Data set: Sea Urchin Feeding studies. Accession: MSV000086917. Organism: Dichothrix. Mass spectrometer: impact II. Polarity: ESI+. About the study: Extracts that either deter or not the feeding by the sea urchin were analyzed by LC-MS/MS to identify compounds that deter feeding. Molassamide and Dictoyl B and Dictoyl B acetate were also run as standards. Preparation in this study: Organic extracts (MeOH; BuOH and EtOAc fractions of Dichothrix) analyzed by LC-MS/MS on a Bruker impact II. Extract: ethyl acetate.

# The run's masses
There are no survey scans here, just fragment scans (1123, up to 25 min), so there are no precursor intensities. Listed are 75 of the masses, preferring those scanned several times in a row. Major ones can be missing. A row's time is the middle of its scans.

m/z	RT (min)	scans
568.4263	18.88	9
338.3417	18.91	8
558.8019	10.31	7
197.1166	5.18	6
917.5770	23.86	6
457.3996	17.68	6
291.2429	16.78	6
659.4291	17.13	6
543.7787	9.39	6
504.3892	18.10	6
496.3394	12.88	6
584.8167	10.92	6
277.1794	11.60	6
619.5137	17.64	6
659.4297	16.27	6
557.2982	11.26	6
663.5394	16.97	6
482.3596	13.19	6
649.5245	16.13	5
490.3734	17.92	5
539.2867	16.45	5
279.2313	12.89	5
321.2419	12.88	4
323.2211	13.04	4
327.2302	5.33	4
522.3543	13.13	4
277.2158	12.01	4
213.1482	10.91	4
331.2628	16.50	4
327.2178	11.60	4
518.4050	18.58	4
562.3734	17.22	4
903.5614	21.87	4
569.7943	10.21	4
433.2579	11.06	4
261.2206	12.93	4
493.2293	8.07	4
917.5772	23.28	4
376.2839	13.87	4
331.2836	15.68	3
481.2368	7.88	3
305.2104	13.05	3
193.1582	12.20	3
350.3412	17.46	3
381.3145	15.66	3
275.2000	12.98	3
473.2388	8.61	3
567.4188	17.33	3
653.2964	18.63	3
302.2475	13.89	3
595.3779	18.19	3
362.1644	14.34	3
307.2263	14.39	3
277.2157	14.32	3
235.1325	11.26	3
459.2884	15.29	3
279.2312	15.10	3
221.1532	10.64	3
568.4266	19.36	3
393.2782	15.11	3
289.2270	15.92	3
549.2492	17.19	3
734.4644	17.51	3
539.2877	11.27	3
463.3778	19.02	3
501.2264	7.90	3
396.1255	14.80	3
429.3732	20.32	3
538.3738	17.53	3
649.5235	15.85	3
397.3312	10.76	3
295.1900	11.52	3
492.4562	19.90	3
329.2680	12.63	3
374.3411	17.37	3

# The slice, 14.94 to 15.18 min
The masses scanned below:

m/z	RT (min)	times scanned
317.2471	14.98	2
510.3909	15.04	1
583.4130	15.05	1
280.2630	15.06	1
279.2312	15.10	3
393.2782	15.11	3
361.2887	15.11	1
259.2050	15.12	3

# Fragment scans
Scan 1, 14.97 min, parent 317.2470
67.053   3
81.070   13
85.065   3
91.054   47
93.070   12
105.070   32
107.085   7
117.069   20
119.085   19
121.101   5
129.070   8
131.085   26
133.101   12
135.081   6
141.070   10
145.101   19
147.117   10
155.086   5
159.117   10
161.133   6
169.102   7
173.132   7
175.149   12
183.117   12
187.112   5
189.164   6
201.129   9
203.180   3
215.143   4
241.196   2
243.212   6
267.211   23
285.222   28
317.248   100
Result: The ion is C21H33O2+. Estimated probability 1.00.
Fragment ions: 317.248: precursor; 215.143: C15H19O+; 189.164: C14H21+; 187.112: C13H15O+; 175.149: C13H19+; 173.132: C13H17+; 159.117: C12H15+; 155.086: C12H11+; 147.117: C11H15+; 145.101: C11H13+; 141.070: C11H9+; 135.081: C9H11O+; 133.101: C10H13+; 131.085: C10H11+; 129.070: C10H9+; 121.101: C9H13+; 119.085: C9H11+; 117.069: C9H9+; 107.085: C8H11+; 105.070: C8H9+; 93.070: C7H9+; 91.054: C7H7+; 85.065: C5H9O+; 81.070: C6H9+

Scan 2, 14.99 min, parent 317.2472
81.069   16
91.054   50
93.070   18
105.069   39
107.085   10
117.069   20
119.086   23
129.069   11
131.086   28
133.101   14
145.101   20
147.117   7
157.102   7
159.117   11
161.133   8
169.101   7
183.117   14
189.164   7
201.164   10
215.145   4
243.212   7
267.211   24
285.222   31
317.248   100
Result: The ion is C21H33O2+. Estimated probability 1.00.
Fragment ions: 317.248: precursor; 285.222: C20H29O+ loss of CH4O; 201.164: C15H21+; 169.101: C13H13+; 159.117: C12H15+; 157.102: C12H13+; 147.117: C11H15+; 145.101: C11H13+; 133.101: C10H13+; 131.086: C10H11+; 129.069: C10H9+; 119.086: C9H11+; 117.069: C9H9+; 107.085: C8H11+; 105.069: C8H9+; 93.070: C7H9+; 91.054: C7H7+; 81.069: C6H9+

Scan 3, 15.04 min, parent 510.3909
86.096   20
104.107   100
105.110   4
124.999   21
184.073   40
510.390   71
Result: Lipid LPC O-18:0 (C26H56NO6P, [M+H]+), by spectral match.
Fragment ions: 510.390: precursor; 184.073: C5H15NO4P+; 124.999: C2H6O4P+; 104.107: C5H14NO+; 86.096: C5H12N+

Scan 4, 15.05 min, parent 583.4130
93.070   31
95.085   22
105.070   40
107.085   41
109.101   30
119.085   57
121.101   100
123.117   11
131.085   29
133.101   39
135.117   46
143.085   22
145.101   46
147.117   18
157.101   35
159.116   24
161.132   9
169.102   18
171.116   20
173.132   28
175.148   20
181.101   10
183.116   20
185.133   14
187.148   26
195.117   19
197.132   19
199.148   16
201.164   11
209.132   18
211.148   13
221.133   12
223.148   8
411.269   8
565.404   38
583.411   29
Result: C40H55O3+; most likely C40H54O3 as [M+H]+. No structure assigned. Estimated probability 0.81.
Fragment ions: 583.411: precursor; 565.404: C40H53O2+ loss of H2O; 411.269: C30H35O+; 223.148: C17H19+; 211.148: C16H19+; 209.132: C16H17+; 199.148: C15H19+; 197.132: C15H17+; 195.117: C15H15+; 187.148: C14H19+; 185.133: C14H17+; 183.116: C14H15+; 181.101: C14H13+; 175.148: C13H19+; 173.132: C13H17+; 171.116: C13H15+; 169.102: C13H13+; 161.132: C12H17+; 159.116: C12H15+; 157.101: C12H13+; 147.117: C11H15+; 145.101: C11H13+; 143.085: C11H11+; 135.117: C10H15+; 133.101: C10H13+; 131.085: C10H11+; 123.117: C9H15+; 121.101: C9H13+; 119.085: C9H11+; 109.101: C8H13+; 107.085: C8H11+; 105.070: C8H9+; 95.085: C7H11+; 93.070: C7H9+

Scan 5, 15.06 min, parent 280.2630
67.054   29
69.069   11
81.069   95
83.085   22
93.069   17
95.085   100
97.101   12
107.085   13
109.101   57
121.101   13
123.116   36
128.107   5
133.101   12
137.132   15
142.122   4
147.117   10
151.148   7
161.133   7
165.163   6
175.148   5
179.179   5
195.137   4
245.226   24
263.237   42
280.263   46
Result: The ion is C18H34NO+. Estimated probability 1.00. Likely class: Fatty Acyls.
Fragment ions: 280.263: precursor; 245.226: C18H29+ loss of H2O + NH3; 179.179: C13H23+; 165.163: C12H21+; 151.148: C11H19+; 147.117: C11H15+; 142.122: C8H16NO+; 137.132: C10H17+; 133.101: C10H13+; 128.107: C7H14NO+; 123.116: C9H15+; 121.101: C9H13+; 109.101: C8H13+; 107.085: C8H11+; 97.101: C7H13+; 95.085: C7H11+; 93.069: C7H9+; 83.085: C6H11+; 81.069: C6H9+; 69.069: C5H9+; 67.054: C5H7+

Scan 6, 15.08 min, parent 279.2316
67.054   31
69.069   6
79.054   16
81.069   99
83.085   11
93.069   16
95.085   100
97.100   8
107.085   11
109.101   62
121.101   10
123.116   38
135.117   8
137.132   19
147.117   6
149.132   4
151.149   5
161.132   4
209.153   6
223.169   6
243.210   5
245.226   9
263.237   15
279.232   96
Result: The ion is C18H31O2+. Estimated probability 1.00. Likely class: Fatty Acyls.
Fragment ions: 279.232: precursor; 243.210: C18H27+ loss of 2 H2O; 223.169: C14H23O2+ loss of C4H8; 209.153: C13H21O2+ loss of C5H10; 161.132: C12H17+; 149.132: C11H17+; 147.117: C11H15+; 137.132: C10H17+; 135.117: C10H15+; 123.116: C9H15+; 121.101: C9H13+; 109.101: C8H13+; 107.085: C8H11+; 97.100: C7H13+; 95.085: C7H11+; 93.069: C7H9+; 83.085: C6H11+; 81.069: C6H9+; 79.054: C6H7+; 69.069: C5H9+; 67.054: C5H7+

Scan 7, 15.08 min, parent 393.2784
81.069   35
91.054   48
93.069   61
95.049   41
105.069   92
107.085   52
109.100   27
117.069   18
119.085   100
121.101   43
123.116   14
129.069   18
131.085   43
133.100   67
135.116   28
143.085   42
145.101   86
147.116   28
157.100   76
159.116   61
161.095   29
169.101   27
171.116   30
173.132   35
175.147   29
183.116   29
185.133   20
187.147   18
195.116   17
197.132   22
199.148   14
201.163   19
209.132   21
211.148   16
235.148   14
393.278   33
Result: C27H37O2+; most likely C27H36O2 as [M+H]+. No structure assigned. Estimated probability 0.74. Likely class: Prenol lipids.
Candidates for C27H36O2 [M+H]+, with the chance of each: 3-hydroxy-10'-apo-alpha-carotenal, CC(C=CC=O)=CC=CC=C(C)C=CC=C(C)C=CC1C(C)=CC(O)CC1(C)C (37%); not listed (63%)
Fragment ions: 393.278: precursor; 235.148: C18H19+; 211.148: C16H19+; 209.132: C16H17+; 201.163: C15H21+; 199.148: C15H19+; 197.132: C15H17+; 195.116: C15H15+; 187.147: C14H19+; 185.133: C14H17+; 183.116: C14H15+; 175.147: C13H19+; 173.132: C13H17+; 171.116: C13H15+; 169.101: C13H13+; 161.095: C11H13O+; 159.116: C12H15+; 157.100: C12H13+; 147.116: C11H15+; 145.101: C11H13+; 143.085: C11H11+; 135.116: C10H15+; 133.100: C10H13+; 131.085: C10H11+; 129.069: C10H9+; 123.116: C9H15+; 121.101: C9H13+; 119.085: C9H11+; 117.069: C9H9+; 109.100: C8H13+; 107.085: C8H11+; 105.069: C8H9+; 95.049: C6H7O+; 93.069: C7H9+; 91.054: C7H7+; 81.069: C6H9+

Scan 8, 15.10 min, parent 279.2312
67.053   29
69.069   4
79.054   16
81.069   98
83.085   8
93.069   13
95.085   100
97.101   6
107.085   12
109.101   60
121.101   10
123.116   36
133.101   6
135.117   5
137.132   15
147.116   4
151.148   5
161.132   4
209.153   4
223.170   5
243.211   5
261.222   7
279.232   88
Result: The ion is C18H31O2+. Estimated probability 1.00.
Fragment ions: 279.232: precursor; 243.211: C18H27+ loss of 2 H2O; 209.153: C13H21O2+ loss of C5H10; 161.132: C12H17+; 151.148: C11H19+; 147.116: C11H15+; 137.132: C10H17+; 135.117: C10H15+; 133.101: C10H13+; 123.116: C9H15+; 121.101: C9H13+; 109.101: C8H13+; 107.085: C8H11+; 97.101: C7H13+; 95.085: C7H11+; 93.069: C7H9+; 83.085: C6H11+; 81.069: C6H9+; 79.054: C6H7+; 69.069: C5H9+; 67.053: C5H7+

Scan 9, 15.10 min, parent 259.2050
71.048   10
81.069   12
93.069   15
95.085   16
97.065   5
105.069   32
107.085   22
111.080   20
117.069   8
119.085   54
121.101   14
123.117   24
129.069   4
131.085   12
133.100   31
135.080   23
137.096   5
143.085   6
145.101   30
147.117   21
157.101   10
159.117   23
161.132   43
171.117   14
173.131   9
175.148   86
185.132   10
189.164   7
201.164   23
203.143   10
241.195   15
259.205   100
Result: The ion is C18H27O+. Estimated probability 1.00. Likely class: Prenol lipids.
Fragment ions: 259.205: precursor; 241.195: C18H25+ loss of H2O; 203.143: C14H19O+ loss of C4H8; 201.164: C15H21+ loss of C3H6O; 189.164: C14H21+ loss of C4H6O; 185.132: C14H17+ loss of C4H10O; 175.148: C13H19+ loss of C5H8O; 173.131: C13H17+ loss of C5H10O; 171.117: C13H15+ loss of C5H12O; 161.132: C12H17+ loss of C6H10O; 159.117: C12H15+; 157.101: C12H13+; 147.117: C11H15+; 145.101: C11H13+; 143.085: C11H11+; 137.096: C9H13O+; 135.080: C9H11O+; 133.100: C10H13+; 131.085: C10H11+; 129.069: C10H9+; 123.117: C9H15+; 121.101: C9H13+; 119.085: C9H11+; 117.069: C9H9+; 111.080: C7H11O+; 107.085: C8H11+; 105.069: C8H9+; 97.065: C6H9O+; 95.085: C7H11+; 93.069: C7H9+; 81.069: C6H9+; 71.048: C4H7O+

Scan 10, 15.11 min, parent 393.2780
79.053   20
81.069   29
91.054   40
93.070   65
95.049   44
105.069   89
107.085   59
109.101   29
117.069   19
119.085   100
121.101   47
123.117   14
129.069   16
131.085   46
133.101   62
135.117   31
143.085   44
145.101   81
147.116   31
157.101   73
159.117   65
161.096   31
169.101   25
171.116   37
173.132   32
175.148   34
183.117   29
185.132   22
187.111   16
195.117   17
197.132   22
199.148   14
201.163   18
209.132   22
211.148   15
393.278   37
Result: C27H37O2+; most likely C27H36O2 as [M+H]+. No structure assigned. Estimated probability 0.74. Likely class: Prenol lipids.
Candidates for C27H36O2 [M+H]+, with the chance of each: 3-hydroxy-10'-apo-alpha-carotenal, CC(C=CC=O)=CC=CC=C(C)C=CC=C(C)C=CC1C(C)=CC(O)CC1(C)C (37%); not listed (63%)
Fragment ions: 393.278: precursor; 211.148: C16H19+; 209.132: C16H17+; 201.163: C15H21+; 199.148: C15H19+; 197.132: C15H17+; 195.117: C15H15+; 187.111: C13H15O+; 185.132: C14H17+; 183.117: C14H15+; 175.148: C13H19+; 173.132: C13H17+; 171.116: C13H15+; 169.101: C13H13+; 161.096: C11H13O+; 159.117: C12H15+; 157.101: C12H13+; 147.116: C11H15+; 145.101: C11H13+; 143.085: C11H11+; 135.117: C10H15+; 133.101: C10H13+; 131.085: C10H11+; 129.069: C10H9+; 123.117: C9H15+; 121.101: C9H13+; 119.085: C9H11+; 117.069: C9H9+; 109.101: C8H13+; 107.085: C8H11+; 105.069: C8H9+; 95.049: C6H7O+; 93.070: C7H9+; 91.054: C7H7+; 81.069: C6H9+; 79.053: C6H7+

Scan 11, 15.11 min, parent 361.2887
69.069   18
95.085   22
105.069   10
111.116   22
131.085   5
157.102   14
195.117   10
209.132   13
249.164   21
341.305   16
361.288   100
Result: Ion formula probably C27H37+. Estimated probability 0.71.
Fragment ions: 361.288: precursor; 209.132: C16H17+; 195.117: C15H15+; 131.085: C10H11+; 111.116: C8H15+; 105.069: C8H9+; 95.085: C7H11+; 69.069: C5H9+

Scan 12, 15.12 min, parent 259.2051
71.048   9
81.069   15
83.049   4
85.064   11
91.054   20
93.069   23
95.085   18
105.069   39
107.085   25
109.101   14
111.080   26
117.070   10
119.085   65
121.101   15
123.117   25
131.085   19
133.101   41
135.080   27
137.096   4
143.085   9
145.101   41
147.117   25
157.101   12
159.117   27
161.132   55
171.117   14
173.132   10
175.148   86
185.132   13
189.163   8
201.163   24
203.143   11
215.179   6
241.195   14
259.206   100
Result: The ion is C18H27O+. Estimated probability 1.00. Likely class: Prenol lipids.
Fragment ions: 259.206: precursor; 241.195: C18H25+ loss of H2O; 215.179: C16H23+ loss of C2H4O; 203.143: C14H19O+ loss of C4H8; 201.163: C15H21+ loss of C3H6O; 189.163: C14H21+ loss of C4H6O; 185.132: C14H17+ loss of C4H10O; 175.148: C13H19+ loss of C5H8O; 173.132: C13H17+ loss of C5H10O; 171.117: C13H15+ loss of C5H12O; 161.132: C12H17+ loss of C6H10O; 159.117: C12H15+; 157.101: C12H13+; 147.117: C11H15+; 145.101: C11H13+; 143.085: C11H11+; 137.096: C9H13O+; 135.080: C9H11O+; 133.101: C10H13+; 131.085: C10H11+; 123.117: C9H15+; 121.101: C9H13+; 119.085: C9H11+; 117.070: C9H9+; 111.080: C7H11O+; 109.101: C8H13+; 107.085: C8H11+; 105.069: C8H9+; 95.085: C7H11+; 93.069: C7H9+; 91.054: C7H7+; 85.064: C5H9O+; 83.049: C5H7O+; 81.069: C6H9+; 71.048: C4H7O+

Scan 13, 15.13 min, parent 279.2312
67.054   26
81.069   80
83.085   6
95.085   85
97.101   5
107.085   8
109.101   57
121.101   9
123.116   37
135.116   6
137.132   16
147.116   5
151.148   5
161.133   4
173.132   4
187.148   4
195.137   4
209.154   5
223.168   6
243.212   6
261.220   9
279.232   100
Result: The ion is C18H31O2+. Estimated probability 1.00. Likely class: Fatty Acyls.
Fragment ions: 279.232: precursor; 261.220: C18H29O+ loss of H2O; 223.168: C14H23O2+ loss of C4H8; 209.154: C13H21O2+ loss of C5H10; 195.137: C12H19O2+ loss of C6H12; 161.133: C12H17+; 151.148: C11H19+; 147.116: C11H15+; 137.132: C10H17+; 135.116: C10H15+; 123.116: C9H15+; 121.101: C9H13+; 109.101: C8H13+; 107.085: C8H11+; 97.101: C7H13+; 95.085: C7H11+; 83.085: C6H11+; 81.069: C6H9+; 67.054: C5H7+

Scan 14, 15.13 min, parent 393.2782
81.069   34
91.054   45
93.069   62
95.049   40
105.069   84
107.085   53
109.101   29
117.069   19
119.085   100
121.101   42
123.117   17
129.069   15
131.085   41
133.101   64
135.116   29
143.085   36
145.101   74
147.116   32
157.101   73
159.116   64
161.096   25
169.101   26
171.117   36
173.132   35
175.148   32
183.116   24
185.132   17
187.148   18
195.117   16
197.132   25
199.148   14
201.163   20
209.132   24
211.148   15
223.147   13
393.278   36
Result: C27H37O2+; most likely C27H36O2 as [M+H]+. No structure assigned. Estimated probability 0.74.
Candidates for C27H36O2 [M+H]+, with the chance of each: 3-hydroxy-10'-apo-alpha-carotenal, CC(C=CC=O)=CC=CC=C(C)C=CC=C(C)C=CC1C(C)=CC(O)CC1(C)C (37%); not listed (63%)
Fragment ions: 393.278: precursor; 223.147: C17H19+; 211.148: C16H19+; 209.132: C16H17+; 201.163: C15H21+; 199.148: C15H19+; 197.132: C15H17+; 195.117: C15H15+; 187.148: C14H19+; 185.132: C14H17+; 183.116: C14H15+; 175.148: C13H19+; 173.132: C13H17+; 171.117: C13H15+; 169.101: C13H13+; 161.096: C11H13O+; 159.116: C12H15+; 157.101: C12H13+; 147.116: C11H15+; 145.101: C11H13+; 143.085: C11H11+; 135.116: C10H15+; 133.101: C10H13+; 131.085: C10H11+; 129.069: C10H9+; 123.117: C9H15+; 121.101: C9H13+; 119.085: C9H11+; 117.069: C9H9+; 109.101: C8H13+; 107.085: C8H11+; 105.069: C8H9+; 95.049: C6H7O+; 93.069: C7H9+; 91.054: C7H7+; 81.069: C6H9+

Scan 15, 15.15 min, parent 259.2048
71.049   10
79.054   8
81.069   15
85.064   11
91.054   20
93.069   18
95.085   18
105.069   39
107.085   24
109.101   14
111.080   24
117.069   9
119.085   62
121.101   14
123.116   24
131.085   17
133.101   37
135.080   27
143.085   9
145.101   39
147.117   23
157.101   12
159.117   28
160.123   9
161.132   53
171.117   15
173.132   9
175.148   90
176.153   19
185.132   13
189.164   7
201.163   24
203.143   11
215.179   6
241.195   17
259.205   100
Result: The ion is C18H27O+. Estimated probability 1.00. Likely class: Prenol lipids.
Fragment ions: 259.205: precursor; 241.195: C18H25+ loss of H2O; 215.179: C16H23+ loss of C2H4O; 203.143: C14H19O+ loss of C4H8; 201.163: C15H21+ loss of C3H6O; 189.164: C14H21+ loss of C4H6O; 185.132: C14H17+ loss of C4H10O; 175.148: C13H19+ loss of C5H8O; 173.132: C13H17+ loss of C5H10O; 171.117: C13H15+ loss of C5H12O; 161.132: C12H17+ loss of C6H10O; 159.117: C12H15+; 157.101: C12H13+; 147.117: C11H15+; 145.101: C11H13+; 143.085: C11H11+; 135.080: C9H11O+; 133.101: C10H13+; 131.085: C10H11+; 123.116: C9H15+; 121.101: C9H13+; 119.085: C9H11+; 117.069: C9H9+; 111.080: C7H11O+; 109.101: C8H13+; 107.085: C8H11+; 105.069: C8H9+; 95.085: C7H11+; 93.069: C7H9+; 91.054: C7H7+; 85.064: C5H9O+; 81.069: C6H9+; 79.054: C6H7+; 71.049: C4H7O+

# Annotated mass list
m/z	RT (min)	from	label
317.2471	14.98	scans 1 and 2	C21H33O2+
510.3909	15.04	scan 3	putatively LPC O-18:0, C26H56NO6P [M+H]+
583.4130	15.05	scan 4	probably C40H54O3 [M+H]+
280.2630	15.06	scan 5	C18H34NO+
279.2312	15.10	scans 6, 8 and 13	C18H31O2+
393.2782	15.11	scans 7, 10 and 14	probably C27H36O2 [M+H]+
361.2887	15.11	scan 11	tentatively C27H37+
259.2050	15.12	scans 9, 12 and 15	C18H27O+